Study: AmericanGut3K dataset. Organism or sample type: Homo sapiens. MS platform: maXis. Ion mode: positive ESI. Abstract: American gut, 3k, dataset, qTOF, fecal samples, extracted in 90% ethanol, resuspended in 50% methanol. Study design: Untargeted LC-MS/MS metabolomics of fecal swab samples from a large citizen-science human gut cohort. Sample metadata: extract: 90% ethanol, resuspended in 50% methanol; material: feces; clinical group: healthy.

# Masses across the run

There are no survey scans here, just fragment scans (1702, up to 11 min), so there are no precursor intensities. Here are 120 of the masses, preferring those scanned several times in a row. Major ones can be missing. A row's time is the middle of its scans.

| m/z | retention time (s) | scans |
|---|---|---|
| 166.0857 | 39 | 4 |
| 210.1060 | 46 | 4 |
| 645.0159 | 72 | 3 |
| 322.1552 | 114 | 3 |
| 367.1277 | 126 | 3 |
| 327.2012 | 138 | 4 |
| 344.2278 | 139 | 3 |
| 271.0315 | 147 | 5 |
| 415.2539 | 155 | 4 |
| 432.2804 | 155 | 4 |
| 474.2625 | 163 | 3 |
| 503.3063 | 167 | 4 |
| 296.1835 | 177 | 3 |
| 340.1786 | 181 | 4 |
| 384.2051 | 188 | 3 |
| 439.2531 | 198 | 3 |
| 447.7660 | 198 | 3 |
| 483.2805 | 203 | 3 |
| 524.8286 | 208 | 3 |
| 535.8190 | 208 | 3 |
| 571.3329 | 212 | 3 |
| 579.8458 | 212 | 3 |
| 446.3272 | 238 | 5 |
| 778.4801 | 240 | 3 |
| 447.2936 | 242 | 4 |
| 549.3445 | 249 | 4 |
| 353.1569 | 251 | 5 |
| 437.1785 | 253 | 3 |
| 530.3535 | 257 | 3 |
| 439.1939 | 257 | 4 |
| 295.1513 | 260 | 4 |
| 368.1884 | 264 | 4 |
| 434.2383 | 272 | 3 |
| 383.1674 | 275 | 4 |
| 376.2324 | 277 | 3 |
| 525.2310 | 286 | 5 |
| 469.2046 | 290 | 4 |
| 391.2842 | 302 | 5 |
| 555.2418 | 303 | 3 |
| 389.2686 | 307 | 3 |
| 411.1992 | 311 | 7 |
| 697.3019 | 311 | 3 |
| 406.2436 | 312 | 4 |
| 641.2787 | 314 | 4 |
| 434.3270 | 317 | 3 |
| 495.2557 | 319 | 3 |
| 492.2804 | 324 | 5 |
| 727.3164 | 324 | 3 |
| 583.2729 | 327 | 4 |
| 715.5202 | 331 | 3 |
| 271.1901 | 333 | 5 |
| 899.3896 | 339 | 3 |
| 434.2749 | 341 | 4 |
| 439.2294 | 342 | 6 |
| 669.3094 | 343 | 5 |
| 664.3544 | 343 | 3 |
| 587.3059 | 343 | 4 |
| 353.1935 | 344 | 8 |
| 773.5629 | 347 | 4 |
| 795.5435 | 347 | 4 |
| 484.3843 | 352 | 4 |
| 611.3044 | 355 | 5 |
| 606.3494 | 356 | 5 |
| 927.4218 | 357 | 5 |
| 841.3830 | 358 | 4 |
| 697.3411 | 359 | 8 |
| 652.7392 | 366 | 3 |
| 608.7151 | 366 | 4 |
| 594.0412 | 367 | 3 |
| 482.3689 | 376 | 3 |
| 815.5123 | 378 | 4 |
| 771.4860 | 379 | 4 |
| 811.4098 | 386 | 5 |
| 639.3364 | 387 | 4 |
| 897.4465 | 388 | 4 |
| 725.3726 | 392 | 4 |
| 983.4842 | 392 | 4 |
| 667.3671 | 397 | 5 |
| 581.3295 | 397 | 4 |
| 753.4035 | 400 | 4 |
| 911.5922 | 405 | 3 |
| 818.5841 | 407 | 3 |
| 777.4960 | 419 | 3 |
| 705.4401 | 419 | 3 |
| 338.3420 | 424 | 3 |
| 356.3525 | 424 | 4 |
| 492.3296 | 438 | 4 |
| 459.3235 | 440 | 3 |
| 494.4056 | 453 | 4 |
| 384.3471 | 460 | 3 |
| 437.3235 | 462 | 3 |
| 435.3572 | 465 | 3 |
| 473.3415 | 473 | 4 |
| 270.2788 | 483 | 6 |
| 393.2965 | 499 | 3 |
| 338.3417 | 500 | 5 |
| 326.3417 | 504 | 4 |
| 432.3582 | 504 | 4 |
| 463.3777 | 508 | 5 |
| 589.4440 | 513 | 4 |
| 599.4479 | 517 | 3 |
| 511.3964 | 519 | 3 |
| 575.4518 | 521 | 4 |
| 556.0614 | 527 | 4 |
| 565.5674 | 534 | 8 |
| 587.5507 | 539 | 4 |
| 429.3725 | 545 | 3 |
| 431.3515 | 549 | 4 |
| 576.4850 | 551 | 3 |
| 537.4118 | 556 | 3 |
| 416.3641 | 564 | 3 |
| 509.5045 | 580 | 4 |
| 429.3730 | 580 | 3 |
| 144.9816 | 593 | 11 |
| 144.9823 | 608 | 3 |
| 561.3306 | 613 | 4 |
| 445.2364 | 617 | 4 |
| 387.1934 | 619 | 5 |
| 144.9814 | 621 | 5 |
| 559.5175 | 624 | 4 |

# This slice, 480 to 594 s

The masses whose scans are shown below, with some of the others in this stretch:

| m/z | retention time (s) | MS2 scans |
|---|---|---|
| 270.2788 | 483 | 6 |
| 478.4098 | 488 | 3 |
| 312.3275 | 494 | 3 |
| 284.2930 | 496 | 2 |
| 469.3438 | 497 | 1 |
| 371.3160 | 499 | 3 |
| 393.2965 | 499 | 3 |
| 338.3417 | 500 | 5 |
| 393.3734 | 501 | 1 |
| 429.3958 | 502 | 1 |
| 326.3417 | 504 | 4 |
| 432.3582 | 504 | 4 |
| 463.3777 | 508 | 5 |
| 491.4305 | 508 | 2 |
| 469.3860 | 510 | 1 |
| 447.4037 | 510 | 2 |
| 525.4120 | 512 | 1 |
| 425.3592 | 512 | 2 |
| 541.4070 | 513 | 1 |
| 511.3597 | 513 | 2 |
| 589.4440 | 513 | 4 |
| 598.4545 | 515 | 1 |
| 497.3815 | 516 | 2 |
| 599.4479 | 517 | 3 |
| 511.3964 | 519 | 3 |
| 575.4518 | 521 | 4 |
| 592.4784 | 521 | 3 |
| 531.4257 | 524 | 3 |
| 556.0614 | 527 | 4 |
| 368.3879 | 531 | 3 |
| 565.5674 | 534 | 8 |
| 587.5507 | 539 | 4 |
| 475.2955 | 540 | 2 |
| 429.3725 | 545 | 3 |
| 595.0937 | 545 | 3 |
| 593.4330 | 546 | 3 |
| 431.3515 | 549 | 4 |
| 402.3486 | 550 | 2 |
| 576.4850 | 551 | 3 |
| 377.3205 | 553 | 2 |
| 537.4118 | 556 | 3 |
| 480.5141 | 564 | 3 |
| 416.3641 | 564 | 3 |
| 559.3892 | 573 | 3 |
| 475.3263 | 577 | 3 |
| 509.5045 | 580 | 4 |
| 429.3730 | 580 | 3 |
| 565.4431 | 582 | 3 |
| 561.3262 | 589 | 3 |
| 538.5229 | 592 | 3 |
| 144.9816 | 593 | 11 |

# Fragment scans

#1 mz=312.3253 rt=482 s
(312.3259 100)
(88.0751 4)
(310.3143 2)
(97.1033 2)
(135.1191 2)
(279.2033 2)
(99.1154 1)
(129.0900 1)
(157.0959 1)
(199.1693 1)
Best ion formula, uncertain: C20H42NO+.

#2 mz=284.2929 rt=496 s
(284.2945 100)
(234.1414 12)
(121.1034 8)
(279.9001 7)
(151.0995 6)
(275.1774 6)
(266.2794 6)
The ion is C18H38NO+. A better scan would help confirm this.

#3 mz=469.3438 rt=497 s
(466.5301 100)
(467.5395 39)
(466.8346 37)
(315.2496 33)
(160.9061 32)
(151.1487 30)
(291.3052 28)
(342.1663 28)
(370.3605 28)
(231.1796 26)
Small ions: 151.1487 C11H19+.

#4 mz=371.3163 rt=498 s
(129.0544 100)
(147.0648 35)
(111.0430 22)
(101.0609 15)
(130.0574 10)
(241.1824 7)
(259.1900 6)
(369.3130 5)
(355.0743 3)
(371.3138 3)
The ion is C22H43O4+. A better scan would help confirm this.
Annotated peaks:
- 371.3138: C22H43O4+ precursor
- 259.1900: C14H27O4+
- 147.0648: C6H11O4+
- 129.0544: C6H9O3+
- 111.0430: C6H7O2+

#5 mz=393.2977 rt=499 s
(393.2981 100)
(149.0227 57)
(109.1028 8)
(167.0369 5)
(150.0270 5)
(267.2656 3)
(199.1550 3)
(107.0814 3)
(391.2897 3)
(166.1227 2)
Best ion formula, uncertain: C24H41O4+. A better scan would help confirm this.
Annotated peaks:
- 393.2981: C24H41O4+ precursor
- 149.0227: C8H5O3+

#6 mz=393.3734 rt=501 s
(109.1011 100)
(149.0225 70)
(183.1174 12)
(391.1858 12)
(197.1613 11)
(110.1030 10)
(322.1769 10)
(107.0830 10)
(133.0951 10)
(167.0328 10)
Best ion formula, uncertain: C26H49O2+. A better scan would help confirm this.

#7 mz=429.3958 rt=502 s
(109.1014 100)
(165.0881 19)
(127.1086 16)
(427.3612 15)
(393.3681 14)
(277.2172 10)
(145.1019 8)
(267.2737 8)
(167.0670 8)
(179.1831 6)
Best ion formula, uncertain: C26H53O4+. A better scan would help confirm this.
Annotated peaks:
- 145.1019: C11H13+
- 109.1014: C8H13+

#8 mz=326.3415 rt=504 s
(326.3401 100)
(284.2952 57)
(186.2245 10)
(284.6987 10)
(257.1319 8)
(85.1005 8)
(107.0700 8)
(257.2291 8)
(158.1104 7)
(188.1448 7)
Best ion formula, uncertain: C21H44NO+.

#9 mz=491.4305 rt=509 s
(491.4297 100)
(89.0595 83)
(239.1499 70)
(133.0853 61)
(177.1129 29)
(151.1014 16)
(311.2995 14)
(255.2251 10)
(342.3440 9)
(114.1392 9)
Likely formula C28H58O6 ([M+H]+, ion C28H59O6+). Class: Organooxygen compounds.
Annotated peaks:
- 491.4297: C28H59O6+ precursor
- 239.1499: C10H23O6+
Candidates for C28H58O6 [M+H]+, with the chance of each:
- 2-[2-[2-[2-(2-octadecoxyethoxy)ethoxy]ethoxy]ethoxy]ethanol, CCCCCCCCCCCCCCCCCCOCCOCCOCCOCCOCCO 0.46
- not listed 0.54

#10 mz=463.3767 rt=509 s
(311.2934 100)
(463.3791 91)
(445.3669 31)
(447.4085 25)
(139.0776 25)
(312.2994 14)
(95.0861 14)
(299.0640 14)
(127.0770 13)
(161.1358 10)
Best ion formula, uncertain: C29H51O4+.
Annotated peaks:
- 463.3791: C29H51O4+ precursor
- 445.3669: C29H49O3+
- 311.2934: C20H39O2+
- 95.0861: C7H11+

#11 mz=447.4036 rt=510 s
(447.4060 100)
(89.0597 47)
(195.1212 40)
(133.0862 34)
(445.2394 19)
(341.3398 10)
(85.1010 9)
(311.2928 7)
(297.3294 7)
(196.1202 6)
Best ion formula, uncertain: C26H55O5+.
Annotated peaks:
- 447.4060: C26H55O5+ precursor
- 341.3398: C22H45O2+
- 195.1212: C8H19O5+
- 85.1010: C6H13+
Candidates for C26H54O5 [M+H]+, with the chance of each:
- 2-[2-[2-(2-octadecoxyethoxy)ethoxy]ethoxy]ethanol, CCCCCCCCCCCCCCCCCCOCCOCCOCCOCCO 0.29
- not listed 0.71

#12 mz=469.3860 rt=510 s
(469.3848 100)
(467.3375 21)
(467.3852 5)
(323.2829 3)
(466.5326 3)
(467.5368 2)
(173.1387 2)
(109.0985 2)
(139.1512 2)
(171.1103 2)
Best ion formula, uncertain: C26H54NaO5+. This ion alone may not settle the call.

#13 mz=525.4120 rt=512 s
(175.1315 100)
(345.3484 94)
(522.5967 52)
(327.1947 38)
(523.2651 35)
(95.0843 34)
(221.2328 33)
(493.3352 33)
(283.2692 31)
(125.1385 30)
Neutral losses: C6H12O6 to 345.3484.

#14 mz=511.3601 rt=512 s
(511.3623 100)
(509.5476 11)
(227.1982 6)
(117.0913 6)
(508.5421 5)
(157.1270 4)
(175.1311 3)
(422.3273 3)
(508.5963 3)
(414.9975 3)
Best ion formula, uncertain: C27H52NaO7+. This ion alone may not settle the call.

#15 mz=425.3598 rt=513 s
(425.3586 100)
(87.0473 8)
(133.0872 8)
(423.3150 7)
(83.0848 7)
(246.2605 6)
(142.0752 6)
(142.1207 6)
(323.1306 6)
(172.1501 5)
Best ion formula, uncertain: C26H49O4+. A better scan would help confirm this.

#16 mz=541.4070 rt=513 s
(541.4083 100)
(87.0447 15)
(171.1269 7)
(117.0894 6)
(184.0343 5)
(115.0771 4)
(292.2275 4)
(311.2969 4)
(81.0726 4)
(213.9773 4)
Small ions: 87.0447 C4H7O2+.

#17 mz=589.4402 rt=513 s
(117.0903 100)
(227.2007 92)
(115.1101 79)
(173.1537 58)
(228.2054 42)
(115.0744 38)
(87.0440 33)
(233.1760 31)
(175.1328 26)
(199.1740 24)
Small ions: 173.1537 C10H21O2+, 87.0440 C4H7O2+.

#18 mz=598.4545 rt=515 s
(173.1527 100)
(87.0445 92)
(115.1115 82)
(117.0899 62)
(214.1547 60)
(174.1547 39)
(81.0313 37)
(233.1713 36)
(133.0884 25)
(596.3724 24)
Best ion formula, uncertain: C30H64NO10+. A better scan would help confirm this.

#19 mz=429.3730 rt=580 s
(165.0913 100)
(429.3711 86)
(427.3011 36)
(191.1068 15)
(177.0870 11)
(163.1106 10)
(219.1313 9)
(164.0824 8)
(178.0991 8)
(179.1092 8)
The ion is C29H49O2+.
Annotated peaks:
- 429.3711: C29H49O2+ precursor
- 191.1068: C12H15O2+
- 165.0913: C10H13O2+
- 163.1106: C11H15O+

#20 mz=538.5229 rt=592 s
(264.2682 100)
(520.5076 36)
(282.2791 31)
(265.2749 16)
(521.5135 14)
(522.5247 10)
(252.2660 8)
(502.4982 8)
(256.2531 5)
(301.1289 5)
C34H67NO3, [M+H]+: Cer 18:1;O2/16:0 or an isomer (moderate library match). (ceramide).
Annotated peaks:
- 520.5076: C34H66NO2+
- 502.4982: C34H64NO+
- 282.2791: C18H36NO+
- 264.2682: C18H34N+

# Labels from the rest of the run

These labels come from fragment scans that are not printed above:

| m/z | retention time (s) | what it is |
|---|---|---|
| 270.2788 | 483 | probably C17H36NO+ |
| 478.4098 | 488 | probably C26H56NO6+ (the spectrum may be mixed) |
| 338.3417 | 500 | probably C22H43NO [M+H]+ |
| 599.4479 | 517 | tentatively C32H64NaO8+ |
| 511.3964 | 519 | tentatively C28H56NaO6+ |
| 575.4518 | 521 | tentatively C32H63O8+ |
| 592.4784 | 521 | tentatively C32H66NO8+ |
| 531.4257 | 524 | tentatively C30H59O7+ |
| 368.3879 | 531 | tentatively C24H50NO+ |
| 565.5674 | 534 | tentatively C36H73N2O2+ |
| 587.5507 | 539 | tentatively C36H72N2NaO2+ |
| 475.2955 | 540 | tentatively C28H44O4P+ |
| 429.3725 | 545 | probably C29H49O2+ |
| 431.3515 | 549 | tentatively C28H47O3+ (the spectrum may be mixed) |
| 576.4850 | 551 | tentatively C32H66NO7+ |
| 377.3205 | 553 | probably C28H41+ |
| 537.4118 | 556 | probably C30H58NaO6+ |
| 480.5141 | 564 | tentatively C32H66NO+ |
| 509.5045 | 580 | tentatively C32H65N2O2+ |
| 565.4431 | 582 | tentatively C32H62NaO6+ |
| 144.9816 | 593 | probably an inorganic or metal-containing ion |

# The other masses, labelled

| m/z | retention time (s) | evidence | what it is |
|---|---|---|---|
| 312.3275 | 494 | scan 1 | tentatively C20H42NO+ |
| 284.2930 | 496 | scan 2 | probably C18H38NO+ |
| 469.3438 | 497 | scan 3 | unassigned |
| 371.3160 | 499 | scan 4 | probably C22H43O4+ |
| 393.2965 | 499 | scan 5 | tentatively C24H41O4+ |
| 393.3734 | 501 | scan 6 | tentatively C26H49O2+ |
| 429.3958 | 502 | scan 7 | tentatively C26H53O4+ |
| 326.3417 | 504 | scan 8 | tentatively C21H44NO+ |
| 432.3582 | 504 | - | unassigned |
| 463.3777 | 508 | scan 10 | tentatively C29H51O4+ |
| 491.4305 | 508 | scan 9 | probably C28H58O6 [M+H]+ |
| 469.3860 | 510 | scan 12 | tentatively C26H54NaO5+ |
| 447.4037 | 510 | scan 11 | tentatively C26H55O5+ |
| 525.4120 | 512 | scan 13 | unassigned |
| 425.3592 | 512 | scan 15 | tentatively C26H49O4+ |
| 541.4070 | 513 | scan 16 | unassigned |
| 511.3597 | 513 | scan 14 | tentatively C27H52NaO7+ |
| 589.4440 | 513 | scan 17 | unassigned |
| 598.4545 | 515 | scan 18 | tentatively C30H64NO10+ |
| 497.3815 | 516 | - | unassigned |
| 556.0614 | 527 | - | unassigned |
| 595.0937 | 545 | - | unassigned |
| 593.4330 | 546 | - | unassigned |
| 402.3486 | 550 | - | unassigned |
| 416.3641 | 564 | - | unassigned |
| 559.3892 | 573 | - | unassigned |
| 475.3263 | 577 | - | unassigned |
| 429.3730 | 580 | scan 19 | C29H49O2+ |
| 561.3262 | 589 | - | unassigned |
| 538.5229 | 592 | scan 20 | tentatively Cer 18:1;O2/16:0 or an isomer, C34H67NO3 [M+H]+ |